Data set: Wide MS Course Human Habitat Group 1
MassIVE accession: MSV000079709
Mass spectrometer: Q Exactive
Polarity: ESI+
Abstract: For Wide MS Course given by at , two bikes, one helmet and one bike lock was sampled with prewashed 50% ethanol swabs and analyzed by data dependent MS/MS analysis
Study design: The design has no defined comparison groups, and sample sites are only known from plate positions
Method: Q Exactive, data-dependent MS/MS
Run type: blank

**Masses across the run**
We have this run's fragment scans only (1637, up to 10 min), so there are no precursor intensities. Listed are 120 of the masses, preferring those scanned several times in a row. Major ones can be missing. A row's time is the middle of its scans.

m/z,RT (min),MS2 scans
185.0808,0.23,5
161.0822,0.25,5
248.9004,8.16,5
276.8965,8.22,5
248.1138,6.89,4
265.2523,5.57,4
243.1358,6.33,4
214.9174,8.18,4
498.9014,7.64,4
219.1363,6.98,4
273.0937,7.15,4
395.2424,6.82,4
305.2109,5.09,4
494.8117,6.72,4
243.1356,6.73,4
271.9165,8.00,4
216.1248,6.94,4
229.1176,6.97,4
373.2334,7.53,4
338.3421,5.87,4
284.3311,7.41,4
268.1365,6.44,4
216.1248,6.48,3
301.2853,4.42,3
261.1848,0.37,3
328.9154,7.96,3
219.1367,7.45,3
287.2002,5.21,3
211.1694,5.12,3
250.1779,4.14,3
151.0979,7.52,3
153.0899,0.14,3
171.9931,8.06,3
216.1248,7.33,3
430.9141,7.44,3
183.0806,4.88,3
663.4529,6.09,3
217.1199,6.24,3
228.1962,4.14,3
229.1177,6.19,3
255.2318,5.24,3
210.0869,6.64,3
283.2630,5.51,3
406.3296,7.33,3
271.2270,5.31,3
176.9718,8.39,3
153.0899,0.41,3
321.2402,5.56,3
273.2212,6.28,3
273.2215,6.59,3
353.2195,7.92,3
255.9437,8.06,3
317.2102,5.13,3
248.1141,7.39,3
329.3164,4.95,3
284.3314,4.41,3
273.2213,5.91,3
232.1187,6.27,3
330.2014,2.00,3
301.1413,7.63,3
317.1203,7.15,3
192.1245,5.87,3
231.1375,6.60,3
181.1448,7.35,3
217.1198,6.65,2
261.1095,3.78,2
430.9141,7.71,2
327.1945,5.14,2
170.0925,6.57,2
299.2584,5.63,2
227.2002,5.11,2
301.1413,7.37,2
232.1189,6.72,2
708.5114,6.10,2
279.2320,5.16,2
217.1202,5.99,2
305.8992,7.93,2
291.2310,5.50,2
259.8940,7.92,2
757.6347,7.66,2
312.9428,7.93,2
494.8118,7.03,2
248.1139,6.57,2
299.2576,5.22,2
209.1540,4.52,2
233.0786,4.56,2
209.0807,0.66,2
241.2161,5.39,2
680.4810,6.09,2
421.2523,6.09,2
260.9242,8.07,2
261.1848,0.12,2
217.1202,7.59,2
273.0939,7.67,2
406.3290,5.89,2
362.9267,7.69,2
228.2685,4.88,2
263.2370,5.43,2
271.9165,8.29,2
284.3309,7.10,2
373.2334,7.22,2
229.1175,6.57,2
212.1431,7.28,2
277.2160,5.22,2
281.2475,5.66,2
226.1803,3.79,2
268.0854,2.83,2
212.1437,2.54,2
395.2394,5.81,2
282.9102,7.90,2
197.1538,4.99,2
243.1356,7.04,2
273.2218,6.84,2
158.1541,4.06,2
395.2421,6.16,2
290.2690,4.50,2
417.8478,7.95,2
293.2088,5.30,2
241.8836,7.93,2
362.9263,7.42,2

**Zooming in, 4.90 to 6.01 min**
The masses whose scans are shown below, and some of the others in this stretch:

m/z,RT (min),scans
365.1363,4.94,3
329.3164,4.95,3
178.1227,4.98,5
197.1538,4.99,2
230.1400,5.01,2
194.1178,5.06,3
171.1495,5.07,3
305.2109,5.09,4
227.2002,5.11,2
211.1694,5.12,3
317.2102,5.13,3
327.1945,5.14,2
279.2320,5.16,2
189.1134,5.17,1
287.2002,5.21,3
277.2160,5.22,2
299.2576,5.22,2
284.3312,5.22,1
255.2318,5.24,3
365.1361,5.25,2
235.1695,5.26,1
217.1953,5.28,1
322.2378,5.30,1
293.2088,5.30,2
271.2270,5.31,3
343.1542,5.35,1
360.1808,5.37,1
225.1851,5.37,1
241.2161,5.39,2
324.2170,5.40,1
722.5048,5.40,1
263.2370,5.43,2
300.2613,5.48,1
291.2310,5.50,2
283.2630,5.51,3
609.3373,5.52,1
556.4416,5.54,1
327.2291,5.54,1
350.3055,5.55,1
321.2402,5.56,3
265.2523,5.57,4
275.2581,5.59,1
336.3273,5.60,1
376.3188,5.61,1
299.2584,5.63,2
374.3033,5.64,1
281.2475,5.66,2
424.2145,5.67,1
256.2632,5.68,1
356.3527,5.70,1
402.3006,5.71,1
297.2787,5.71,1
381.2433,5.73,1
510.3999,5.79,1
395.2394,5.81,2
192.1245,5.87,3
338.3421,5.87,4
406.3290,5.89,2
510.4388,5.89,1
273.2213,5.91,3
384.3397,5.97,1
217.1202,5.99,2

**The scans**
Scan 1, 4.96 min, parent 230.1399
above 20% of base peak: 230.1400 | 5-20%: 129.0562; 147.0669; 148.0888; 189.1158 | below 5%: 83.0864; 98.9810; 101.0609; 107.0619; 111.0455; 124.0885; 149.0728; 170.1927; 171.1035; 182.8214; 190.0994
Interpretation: Tentative composition C12H16N5+. The call may need more than this one scan.

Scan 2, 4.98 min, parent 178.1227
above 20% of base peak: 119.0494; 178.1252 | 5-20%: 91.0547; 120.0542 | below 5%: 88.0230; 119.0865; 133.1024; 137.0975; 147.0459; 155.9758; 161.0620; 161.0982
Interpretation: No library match. Tentative formulas, best first: C11H16NO+ 0.80. Top candidate: [M+H]+ of C11H15NO. Losses from the precursor: C3H9N to 119.0494. Fragments with one fitting formula: 91.0547 C7H7+.

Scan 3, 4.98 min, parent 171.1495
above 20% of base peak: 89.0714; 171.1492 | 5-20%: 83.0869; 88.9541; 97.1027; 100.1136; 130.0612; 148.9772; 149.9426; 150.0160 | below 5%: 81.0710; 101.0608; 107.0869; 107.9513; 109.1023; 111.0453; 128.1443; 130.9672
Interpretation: Likely formula C9H18N2O ([M+H]+, ion C9H19N2O+).

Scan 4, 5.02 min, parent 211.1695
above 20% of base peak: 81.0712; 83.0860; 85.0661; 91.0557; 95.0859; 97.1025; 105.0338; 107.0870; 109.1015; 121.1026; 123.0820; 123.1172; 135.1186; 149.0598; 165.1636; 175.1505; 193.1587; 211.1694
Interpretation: Composition C13H23O2+; not identified further. A better scan would help confirm this.

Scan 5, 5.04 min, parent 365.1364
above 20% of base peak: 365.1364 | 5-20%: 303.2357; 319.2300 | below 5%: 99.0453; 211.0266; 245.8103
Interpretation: Tentative composition C20H22NaO5+. Another ion of the same compound would help confirm this.

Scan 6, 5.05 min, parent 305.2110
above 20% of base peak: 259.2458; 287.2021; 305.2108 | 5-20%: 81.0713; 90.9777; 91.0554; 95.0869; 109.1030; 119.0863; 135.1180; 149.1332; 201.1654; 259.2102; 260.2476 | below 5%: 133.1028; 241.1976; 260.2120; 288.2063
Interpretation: Composition C19H29O3+; not identified further. A better scan would help confirm this.

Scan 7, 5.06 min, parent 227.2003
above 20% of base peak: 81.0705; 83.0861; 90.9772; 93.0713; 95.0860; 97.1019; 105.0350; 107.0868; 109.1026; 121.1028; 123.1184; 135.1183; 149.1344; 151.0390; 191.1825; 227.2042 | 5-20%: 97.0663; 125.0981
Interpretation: Composition C14H27O2+; not identified further. A better scan would help confirm this.

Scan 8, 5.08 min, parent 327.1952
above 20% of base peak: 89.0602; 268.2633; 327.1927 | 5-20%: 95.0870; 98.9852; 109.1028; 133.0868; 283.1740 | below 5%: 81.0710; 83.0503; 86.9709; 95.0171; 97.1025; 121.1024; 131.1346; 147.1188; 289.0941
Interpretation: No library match. No formula scored well. Fragments with one fitting formula: 133.0868 C6H13O3+, 89.0602 C4H9O2+.

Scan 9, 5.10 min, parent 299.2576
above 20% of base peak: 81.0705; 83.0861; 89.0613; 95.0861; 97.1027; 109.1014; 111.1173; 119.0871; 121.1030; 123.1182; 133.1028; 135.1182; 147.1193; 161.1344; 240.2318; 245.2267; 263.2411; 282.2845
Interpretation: Composition C18H35O3+; not identified further. A better scan would help confirm this.

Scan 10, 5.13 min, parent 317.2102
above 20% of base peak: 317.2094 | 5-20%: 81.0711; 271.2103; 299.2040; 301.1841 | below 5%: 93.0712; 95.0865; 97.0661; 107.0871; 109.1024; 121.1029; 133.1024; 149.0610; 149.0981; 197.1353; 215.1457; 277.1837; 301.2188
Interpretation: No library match. No formula scored well. Fragments with one fitting formula: 133.1024 C10H13+, 95.0865 C7H11+.

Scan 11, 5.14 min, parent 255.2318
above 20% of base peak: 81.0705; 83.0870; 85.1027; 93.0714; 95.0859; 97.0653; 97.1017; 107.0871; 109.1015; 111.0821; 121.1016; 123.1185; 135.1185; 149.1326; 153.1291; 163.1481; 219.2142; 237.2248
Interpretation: Composition C16H31O2+; not identified further. A better scan would help confirm this.

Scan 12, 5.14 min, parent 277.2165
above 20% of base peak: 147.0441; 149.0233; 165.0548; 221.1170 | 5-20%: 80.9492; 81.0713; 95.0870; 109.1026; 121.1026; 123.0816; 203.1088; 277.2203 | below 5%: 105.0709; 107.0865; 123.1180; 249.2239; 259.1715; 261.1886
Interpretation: Composition C18H29O2+; not identified further. A better scan would help confirm this. Much of the strong signal is not assigned to this ion.

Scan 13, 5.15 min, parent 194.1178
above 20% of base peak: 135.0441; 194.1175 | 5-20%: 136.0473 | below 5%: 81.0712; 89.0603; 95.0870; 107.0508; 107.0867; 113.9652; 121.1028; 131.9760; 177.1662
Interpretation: Composition C11H16NO2+; not identified further. A better scan would help confirm this.

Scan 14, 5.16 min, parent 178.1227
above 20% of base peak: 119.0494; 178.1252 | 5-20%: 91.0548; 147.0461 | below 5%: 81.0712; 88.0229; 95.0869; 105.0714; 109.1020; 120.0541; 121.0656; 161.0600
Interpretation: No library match. Tentative formulas, best first: C11H16NO+ 0.46. Losses from the precursor: C3H9N to 119.0494. Fragments with one fitting formula: 91.0548 C7H7+.

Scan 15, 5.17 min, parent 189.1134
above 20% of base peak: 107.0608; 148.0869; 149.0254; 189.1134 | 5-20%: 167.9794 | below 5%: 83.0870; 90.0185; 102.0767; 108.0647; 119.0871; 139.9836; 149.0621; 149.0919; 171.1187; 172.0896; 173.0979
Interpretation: Tentative composition C10H13N4+. Possibly formed in the source.

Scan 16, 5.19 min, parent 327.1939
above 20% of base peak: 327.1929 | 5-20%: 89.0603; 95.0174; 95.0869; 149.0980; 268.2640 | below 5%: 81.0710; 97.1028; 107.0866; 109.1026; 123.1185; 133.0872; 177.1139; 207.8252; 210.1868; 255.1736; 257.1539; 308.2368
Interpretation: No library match. No formula scored well. Fragments with one fitting formula: 107.0866 C8H11+, 89.0603 C4H9O2+.

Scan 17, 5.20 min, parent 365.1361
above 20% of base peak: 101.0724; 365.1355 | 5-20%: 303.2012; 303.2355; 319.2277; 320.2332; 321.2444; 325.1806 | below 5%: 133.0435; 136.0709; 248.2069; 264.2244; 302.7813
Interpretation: Composition C20H22NaO5+; not identified further. A better scan would help confirm this.

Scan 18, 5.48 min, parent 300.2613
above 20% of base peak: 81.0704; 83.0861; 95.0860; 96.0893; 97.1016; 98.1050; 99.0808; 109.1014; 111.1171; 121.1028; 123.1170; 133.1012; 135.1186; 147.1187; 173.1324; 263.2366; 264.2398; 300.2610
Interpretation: Likely formula C18H34O3 ([M+H]+, ion C18H35O3+). What was isolated is the M+1 isotope of that ion.

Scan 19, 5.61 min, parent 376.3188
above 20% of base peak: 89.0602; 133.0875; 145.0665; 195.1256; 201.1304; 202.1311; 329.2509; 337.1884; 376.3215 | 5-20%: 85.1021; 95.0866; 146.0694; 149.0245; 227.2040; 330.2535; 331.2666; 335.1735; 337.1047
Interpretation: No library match. No formula scored well. Fragments with one fitting formula: 95.0866 C7H11+, 89.0602 C4H9O2+, 85.1021 C6H13+.

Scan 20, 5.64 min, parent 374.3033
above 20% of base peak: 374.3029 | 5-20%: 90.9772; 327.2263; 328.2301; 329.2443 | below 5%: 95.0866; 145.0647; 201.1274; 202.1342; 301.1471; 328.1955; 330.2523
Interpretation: Composition C22H41NNaO2+; not identified further. Another ion of the same compound would help confirm this.

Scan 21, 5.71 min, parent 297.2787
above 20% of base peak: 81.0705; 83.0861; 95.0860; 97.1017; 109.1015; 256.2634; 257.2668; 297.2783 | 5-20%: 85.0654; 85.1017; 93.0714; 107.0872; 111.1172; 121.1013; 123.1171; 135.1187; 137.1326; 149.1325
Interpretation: Likely formula C19H36O2 ([M+H]+, ion C19H37O2+).

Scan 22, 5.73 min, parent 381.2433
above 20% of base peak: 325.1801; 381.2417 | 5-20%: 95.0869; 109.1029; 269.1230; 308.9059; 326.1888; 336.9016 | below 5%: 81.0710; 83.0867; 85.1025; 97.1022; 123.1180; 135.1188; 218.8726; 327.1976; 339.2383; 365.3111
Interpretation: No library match. No formula scored well. Fragments with one fitting formula: 123.1180 C9H15+, 97.1022 C7H13+.

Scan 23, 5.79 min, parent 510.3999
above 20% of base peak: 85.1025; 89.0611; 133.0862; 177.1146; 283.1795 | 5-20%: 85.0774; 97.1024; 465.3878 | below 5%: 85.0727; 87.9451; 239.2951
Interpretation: Composition C26H56NO8+; not identified further. A better scan would help confirm this.

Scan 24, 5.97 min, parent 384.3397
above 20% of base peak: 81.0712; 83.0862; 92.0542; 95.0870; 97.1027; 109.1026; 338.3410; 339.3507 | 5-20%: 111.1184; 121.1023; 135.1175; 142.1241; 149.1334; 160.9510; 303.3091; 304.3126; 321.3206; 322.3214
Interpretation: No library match. No formula scored well. Fragments with one fitting formula: 149.1334 C11H17+, 135.1175 C10H15+, 121.1023 C9H13+, 83.0862 C6H11+.

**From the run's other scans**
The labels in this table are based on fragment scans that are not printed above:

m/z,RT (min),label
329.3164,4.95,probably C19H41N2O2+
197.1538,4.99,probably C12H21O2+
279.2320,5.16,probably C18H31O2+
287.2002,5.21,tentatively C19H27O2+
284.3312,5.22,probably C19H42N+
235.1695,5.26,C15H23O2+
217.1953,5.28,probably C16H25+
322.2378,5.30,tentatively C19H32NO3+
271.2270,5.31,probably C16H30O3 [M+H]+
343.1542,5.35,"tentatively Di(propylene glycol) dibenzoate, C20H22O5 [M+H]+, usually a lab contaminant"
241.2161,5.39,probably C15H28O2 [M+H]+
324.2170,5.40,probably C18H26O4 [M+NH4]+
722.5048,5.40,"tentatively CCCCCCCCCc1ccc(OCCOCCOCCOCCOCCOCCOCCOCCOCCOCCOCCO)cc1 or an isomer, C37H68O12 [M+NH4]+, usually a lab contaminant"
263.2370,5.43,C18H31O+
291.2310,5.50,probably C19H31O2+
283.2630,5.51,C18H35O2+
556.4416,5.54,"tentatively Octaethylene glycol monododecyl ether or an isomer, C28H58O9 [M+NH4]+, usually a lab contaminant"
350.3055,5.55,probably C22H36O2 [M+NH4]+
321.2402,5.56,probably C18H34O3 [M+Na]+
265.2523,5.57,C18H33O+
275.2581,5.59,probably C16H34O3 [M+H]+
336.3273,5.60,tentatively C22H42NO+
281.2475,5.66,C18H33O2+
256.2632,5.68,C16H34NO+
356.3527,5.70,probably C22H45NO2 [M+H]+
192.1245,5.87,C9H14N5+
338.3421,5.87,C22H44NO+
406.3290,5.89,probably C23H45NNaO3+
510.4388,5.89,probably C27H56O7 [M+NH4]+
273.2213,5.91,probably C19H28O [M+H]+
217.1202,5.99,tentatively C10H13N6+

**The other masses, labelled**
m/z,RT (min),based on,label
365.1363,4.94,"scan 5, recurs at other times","tentatively C20H22NaO5+ (perhaps background, or a peak's tail)"
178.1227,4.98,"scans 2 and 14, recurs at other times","unassigned (perhaps background, or a peak's tail)"
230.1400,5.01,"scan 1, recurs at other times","tentatively C12H16N5+ (perhaps background, or a peak's tail)"
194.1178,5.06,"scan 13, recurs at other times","probably C11H16NO2+ (perhaps background, or a peak's tail)"
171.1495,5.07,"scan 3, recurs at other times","probably C9H18N2O [M+H]+ (perhaps background, or a peak's tail)"
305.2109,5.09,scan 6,probably C19H29O3+
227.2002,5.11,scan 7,probably C14H27O2+
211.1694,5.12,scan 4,probably C13H23O2+
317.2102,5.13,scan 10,unassigned
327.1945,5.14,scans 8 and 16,unassigned
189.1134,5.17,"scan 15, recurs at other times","tentatively C10H13N4+ (perhaps background, or a peak's tail)"
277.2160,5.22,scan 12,probably C18H29O2+ (the spectrum may be mixed)
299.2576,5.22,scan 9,probably C18H35O3+
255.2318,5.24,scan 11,probably C16H31O2+
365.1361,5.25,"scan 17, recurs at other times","probably C20H22NaO5+ (perhaps background, or a peak's tail)"
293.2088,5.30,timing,probably [M+Na]+ of the molecule that gives 271.2270 (C16H30O3)
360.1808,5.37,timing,"probably [M+NH4]+ of the molecule that gives 343.1542 (tentatively Di(propylene glycol) dibenzoate), usually a lab contaminant"
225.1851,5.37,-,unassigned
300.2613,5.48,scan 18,perhaps an isotope peak of C18H35O3+
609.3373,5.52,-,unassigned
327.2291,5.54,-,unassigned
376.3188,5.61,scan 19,unassigned
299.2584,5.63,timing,probably [M+H]+ of the molecule that gives 321.2402 (C18H34O3)
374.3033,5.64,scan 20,probably C22H41NNaO2+
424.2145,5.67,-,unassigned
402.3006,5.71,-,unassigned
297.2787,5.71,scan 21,probably C19H36O2 [M+H]+
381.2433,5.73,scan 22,unassigned
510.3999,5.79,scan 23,probably C26H56NO8+
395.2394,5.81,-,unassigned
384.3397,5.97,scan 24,unassigned

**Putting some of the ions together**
- At 5.31 min, 2 masses probably come from one molecule, C16H30O3: 271.2270 [M+H]+ and 293.2088 [M+Na]+.
- At 5.35 min, 2 masses probably come from one molecule, tentatively Di(propylene glycol) dibenzoate (C20H22O5), usually a lab contaminant: 343.1542 [M+H]+ and 360.1808 [M+NH4]+.
- At 5.56 min, 2 masses probably come from one molecule, C18H34O3: 321.2402 [M+Na]+ and 299.2584 [M+H]+.